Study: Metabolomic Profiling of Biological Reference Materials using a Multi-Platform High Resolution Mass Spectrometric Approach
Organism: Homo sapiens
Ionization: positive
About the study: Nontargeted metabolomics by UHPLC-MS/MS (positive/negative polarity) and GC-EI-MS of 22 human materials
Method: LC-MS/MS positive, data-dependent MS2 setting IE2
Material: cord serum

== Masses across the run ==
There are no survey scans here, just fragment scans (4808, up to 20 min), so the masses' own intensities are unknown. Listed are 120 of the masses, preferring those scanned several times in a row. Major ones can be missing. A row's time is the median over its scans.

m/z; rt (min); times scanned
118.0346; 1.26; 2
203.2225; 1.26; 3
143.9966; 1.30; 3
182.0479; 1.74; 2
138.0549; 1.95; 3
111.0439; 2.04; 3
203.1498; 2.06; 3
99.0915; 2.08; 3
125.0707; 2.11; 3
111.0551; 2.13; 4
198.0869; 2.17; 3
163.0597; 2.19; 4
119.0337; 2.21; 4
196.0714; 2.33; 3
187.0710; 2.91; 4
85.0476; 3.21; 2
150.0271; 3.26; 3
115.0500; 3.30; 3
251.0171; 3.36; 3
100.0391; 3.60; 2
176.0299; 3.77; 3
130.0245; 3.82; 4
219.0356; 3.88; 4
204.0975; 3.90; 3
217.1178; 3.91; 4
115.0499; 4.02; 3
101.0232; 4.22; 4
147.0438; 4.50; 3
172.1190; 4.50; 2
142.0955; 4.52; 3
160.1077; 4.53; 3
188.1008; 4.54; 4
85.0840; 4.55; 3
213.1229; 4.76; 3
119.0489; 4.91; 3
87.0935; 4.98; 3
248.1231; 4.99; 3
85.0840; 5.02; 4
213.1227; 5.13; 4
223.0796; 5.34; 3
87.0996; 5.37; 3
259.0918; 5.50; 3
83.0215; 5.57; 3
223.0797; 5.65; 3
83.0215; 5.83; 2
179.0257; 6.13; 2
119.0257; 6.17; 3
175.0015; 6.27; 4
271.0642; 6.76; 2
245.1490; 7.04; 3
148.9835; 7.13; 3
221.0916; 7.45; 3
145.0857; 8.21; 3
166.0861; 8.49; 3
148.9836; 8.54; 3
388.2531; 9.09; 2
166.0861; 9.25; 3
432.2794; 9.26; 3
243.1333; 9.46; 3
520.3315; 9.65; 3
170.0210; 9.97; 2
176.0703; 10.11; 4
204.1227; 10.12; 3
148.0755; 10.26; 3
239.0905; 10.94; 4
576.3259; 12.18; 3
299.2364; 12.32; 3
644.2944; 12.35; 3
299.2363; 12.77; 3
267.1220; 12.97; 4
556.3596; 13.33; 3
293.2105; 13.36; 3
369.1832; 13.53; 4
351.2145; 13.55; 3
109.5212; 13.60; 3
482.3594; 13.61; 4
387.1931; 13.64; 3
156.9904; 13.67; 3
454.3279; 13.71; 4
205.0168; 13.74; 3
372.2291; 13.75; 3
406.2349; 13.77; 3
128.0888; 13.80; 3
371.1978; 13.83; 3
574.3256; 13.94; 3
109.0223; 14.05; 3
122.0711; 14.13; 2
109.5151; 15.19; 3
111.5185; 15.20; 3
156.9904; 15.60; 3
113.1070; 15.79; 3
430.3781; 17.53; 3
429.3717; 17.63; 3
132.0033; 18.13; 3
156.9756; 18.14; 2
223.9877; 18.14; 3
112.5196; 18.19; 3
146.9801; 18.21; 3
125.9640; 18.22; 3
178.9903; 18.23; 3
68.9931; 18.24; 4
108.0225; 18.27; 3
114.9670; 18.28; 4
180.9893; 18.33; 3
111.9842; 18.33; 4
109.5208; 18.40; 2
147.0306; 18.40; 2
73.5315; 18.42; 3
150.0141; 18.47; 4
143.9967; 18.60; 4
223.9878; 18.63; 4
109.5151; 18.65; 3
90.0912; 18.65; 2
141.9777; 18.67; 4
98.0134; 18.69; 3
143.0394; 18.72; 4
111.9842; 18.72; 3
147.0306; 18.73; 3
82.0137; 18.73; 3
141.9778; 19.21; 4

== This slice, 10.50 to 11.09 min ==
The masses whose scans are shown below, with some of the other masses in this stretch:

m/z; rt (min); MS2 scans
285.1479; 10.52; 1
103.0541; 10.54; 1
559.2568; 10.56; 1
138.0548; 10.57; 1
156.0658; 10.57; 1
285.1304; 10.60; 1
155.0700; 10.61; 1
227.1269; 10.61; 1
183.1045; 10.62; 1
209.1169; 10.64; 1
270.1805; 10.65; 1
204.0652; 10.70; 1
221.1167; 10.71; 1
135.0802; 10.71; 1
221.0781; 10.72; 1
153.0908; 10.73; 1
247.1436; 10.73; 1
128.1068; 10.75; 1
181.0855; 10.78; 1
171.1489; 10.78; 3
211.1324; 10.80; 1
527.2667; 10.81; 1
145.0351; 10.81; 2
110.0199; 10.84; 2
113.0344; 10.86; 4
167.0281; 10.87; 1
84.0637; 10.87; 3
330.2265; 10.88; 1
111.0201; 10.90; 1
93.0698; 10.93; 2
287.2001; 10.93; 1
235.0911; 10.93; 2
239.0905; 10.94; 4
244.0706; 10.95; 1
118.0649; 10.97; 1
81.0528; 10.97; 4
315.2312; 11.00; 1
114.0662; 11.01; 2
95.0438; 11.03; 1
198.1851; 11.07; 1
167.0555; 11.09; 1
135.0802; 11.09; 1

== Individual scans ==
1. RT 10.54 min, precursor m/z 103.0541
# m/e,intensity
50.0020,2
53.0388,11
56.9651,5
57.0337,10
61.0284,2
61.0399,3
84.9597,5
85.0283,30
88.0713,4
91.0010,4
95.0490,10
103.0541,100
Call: The ion is C8H7+. A better scan would help confirm this.

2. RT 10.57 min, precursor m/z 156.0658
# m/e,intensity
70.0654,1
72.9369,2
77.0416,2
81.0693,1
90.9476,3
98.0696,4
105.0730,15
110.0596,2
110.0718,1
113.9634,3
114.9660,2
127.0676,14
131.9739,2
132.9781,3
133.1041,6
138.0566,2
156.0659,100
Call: Ion formula probably C7H10NO3+. Another ion of the same compound would help confirm this.

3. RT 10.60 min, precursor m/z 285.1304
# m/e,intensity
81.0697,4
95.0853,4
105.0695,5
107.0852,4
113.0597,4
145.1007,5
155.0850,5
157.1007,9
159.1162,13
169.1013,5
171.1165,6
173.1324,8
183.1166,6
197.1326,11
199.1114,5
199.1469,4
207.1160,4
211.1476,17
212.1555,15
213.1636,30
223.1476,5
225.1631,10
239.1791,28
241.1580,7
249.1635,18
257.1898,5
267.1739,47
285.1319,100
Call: Ion formula probably C12H22NaO6+. This spectrum alone may not be enough to confirm it.

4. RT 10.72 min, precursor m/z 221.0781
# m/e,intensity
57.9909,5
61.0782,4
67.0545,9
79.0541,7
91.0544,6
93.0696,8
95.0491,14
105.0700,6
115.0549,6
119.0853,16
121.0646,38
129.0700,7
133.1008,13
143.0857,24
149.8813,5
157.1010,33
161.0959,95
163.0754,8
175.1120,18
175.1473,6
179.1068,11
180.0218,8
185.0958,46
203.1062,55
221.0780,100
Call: Ion formula probably C10H14NaO4+. A better scan would help confirm this.

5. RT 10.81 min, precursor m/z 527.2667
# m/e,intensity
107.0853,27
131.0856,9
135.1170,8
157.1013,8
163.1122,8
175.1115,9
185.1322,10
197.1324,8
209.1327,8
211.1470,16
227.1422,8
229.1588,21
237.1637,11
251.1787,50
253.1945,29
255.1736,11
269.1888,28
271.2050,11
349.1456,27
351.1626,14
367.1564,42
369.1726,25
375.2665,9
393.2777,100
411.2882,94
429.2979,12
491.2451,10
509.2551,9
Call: Ion formula probably C27H43O8S+. Likely class: Steroids and steroid derivatives.
Peaks:
  107.0853 = C8H11+
  131.0856 = C10H11+
  135.1170 = C10H15+
  157.1013 = C12H13+
  163.1122 = C11H15O+
  175.1115 = C12H15O+
  185.1322 = C14H17+
  197.1324 = C15H17+
  209.1327 = C16H17+
  211.1470 = C16H19+
  227.1422 = C16H19O+
  229.1588 = C16H21O+
  237.1637 = C18H21+
  251.1787 = C19H23+
  253.1945 = C19H25+
  255.1736 = C18H23O+
  269.1888 = C19H25O+
  271.2050 = C19H27O+
  349.1456 = C19H25O4S+
  351.1626 = C19H27O4S+
  367.1564 = C19H27O5S+
  369.1726 = C19H29O5S+
  429.2979 = C27H41O4+ (loss of H2O4S)
  491.2451 = C27H39O6S+ (loss of 2 H2O)
  509.2551 = C27H41O7S+ (loss of H2O)

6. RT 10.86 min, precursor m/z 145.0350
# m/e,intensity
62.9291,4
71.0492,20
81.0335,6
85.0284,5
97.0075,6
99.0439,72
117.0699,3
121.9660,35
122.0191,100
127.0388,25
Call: Low-mass fragments fit 99.0439 C5H7O2+.

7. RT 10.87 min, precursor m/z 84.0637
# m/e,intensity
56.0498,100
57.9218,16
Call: Ion C4H7N2+, likely [M+H]+ of C4H6N2; structure open. The selected precursor is its M+1 isotope peak.

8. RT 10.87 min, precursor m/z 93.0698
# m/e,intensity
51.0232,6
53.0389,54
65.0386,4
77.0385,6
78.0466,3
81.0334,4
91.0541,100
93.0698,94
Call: The ion is C7H9+.

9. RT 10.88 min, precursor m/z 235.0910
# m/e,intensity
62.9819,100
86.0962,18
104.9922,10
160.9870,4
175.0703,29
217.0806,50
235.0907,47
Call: Neutral losses: H2O to 217.0806, C2H4O2 to 175.0703.

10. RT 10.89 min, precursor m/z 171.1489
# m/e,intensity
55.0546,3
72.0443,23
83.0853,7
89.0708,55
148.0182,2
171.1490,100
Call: Ion C9H19N2O+, likely [M+H]+ of C9H18N2O; structure open.
Structure candidates for C9H18N2O [M+H]+, most likely first:
  3-Cyclohexyl-1,1-dimethylurea, CN(C)C(=O)NC1CCCCC1 (0.28)
  other (0.72)
Peaks:
  55.0546 = C4H7+
  72.0443 = C3H6NO+ (loss of C6H13N)
  83.0853 = C6H11+ (loss of C3H8N2O)
  89.0708 = C3H9N2O+ (loss of C6H10)
  171.1490 = C9H19N2O+ (precursor)

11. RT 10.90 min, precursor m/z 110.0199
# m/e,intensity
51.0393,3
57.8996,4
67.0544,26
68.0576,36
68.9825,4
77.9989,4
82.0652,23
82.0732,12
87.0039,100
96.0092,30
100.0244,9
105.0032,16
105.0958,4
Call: Reads as inorganic or metal-containing ion. A better scan would help confirm this.

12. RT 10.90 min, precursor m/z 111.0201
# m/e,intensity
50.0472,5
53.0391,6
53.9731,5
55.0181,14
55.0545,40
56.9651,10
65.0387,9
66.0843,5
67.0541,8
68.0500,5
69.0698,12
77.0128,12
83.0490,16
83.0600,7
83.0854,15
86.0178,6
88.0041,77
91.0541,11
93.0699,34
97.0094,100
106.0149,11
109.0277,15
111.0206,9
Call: Ion formula probably C4H8KO+. Another ion of the same compound would help confirm this.

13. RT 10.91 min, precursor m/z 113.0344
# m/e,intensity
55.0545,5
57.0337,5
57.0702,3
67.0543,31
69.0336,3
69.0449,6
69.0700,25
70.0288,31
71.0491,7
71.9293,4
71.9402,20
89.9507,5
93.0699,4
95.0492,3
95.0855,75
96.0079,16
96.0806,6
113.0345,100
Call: Ion C4H5N2O2+, likely [M+H]+ of C4H4N2O2; structure open.

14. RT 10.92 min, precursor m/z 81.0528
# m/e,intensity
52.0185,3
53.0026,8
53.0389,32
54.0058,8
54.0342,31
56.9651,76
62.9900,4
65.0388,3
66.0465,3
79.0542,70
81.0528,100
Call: No confident match or formula.

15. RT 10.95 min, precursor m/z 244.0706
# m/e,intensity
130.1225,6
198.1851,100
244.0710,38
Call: Ion formula probably C9H16ClNNaO3+. Another ion of the same compound would help confirm this. Some main peaks are unassigned, so the spectrum may be mixed.

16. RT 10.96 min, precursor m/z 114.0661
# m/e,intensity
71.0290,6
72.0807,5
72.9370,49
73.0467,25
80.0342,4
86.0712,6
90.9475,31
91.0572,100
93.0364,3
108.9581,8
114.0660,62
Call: Ion formula probably C4H8N3O+. This spectrum alone may not be enough to confirm it. Some main peaks are unassigned, so the spectrum may be mixed.

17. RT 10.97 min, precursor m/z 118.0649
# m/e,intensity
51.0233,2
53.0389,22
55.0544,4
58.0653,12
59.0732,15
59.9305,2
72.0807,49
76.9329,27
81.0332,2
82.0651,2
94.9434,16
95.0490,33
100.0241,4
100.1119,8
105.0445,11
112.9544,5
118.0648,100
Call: The ion is C8H8N+.

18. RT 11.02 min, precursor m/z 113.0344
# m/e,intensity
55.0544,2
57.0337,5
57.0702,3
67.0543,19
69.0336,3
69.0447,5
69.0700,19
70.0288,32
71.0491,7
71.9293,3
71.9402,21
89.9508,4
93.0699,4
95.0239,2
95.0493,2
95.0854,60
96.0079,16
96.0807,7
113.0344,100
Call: Ion C4H5N2O2+, likely [M+H]+ of C4H4N2O2; structure open.

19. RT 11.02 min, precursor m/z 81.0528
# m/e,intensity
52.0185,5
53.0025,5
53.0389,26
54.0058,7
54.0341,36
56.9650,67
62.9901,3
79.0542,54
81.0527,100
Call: Unassigned.

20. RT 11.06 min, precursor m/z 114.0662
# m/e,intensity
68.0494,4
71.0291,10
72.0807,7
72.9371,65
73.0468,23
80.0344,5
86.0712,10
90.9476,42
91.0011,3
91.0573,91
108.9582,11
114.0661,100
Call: Ion formula probably C4H8N3O+. This spectrum alone may not be enough to confirm it. Some main peaks are unassigned, so the spectrum may be mixed.

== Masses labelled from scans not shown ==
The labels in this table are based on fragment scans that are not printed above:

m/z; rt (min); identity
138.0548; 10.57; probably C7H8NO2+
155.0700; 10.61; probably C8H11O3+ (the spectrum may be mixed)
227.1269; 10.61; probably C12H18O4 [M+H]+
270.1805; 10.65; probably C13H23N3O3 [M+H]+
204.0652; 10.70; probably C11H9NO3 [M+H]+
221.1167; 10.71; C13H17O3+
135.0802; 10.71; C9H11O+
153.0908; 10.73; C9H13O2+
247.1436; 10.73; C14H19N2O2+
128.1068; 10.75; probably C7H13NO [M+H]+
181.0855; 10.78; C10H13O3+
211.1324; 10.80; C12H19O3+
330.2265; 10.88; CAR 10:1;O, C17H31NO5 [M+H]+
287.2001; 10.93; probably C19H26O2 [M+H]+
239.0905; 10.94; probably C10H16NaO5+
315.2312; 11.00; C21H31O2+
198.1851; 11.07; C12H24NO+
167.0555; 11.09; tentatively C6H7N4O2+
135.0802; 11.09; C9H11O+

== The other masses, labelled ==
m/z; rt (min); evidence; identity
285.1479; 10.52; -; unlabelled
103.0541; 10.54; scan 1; probably C8H7+
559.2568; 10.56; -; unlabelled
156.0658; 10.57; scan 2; tentatively C7H10NO3+
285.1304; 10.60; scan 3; tentatively C12H22NaO6+
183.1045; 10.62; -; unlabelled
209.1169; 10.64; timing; probably [M+H-H2O]+ of the molecule that gives 227.1269 (C12H18O4)
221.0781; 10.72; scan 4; tentatively C10H14NaO4+
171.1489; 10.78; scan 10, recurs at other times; probably C9H18N2O [M+H]+ (perhaps background, or a peak's tail)
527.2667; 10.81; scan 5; tentatively C27H43O8S+
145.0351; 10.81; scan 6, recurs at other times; unlabelled (perhaps background, or a peak's tail)
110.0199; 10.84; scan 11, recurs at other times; probably an inorganic or metal-containing ion (perhaps background, or a peak's tail)
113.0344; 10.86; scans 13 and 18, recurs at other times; probably C4H4N2O2 [M+H]+ (perhaps background, or a peak's tail)
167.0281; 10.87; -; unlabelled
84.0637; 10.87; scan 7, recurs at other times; perhaps an isotope peak of C4H7N2+ (perhaps background, or a peak's tail)
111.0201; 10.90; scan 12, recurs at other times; tentatively C4H8KO+ (perhaps background, or a peak's tail)
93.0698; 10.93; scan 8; probably C7H9+
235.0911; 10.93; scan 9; unlabelled
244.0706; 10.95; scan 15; tentatively C9H16ClNNaO3+ (the spectrum may be mixed)
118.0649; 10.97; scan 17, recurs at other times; probably C8H8N+ (perhaps background, or a peak's tail)
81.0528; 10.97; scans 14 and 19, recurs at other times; unlabelled (perhaps background, or a peak's tail)
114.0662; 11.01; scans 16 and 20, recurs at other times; tentatively C4H8N3O+ (the spectrum may be mixed) (perhaps background, or a peak's tail)
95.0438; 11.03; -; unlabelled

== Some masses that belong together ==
- At 10.61 min, 2 masses probably come from one molecule, C12H18O4: 227.1269 [M+H]+ and 209.1169 [M+H-H2O]+.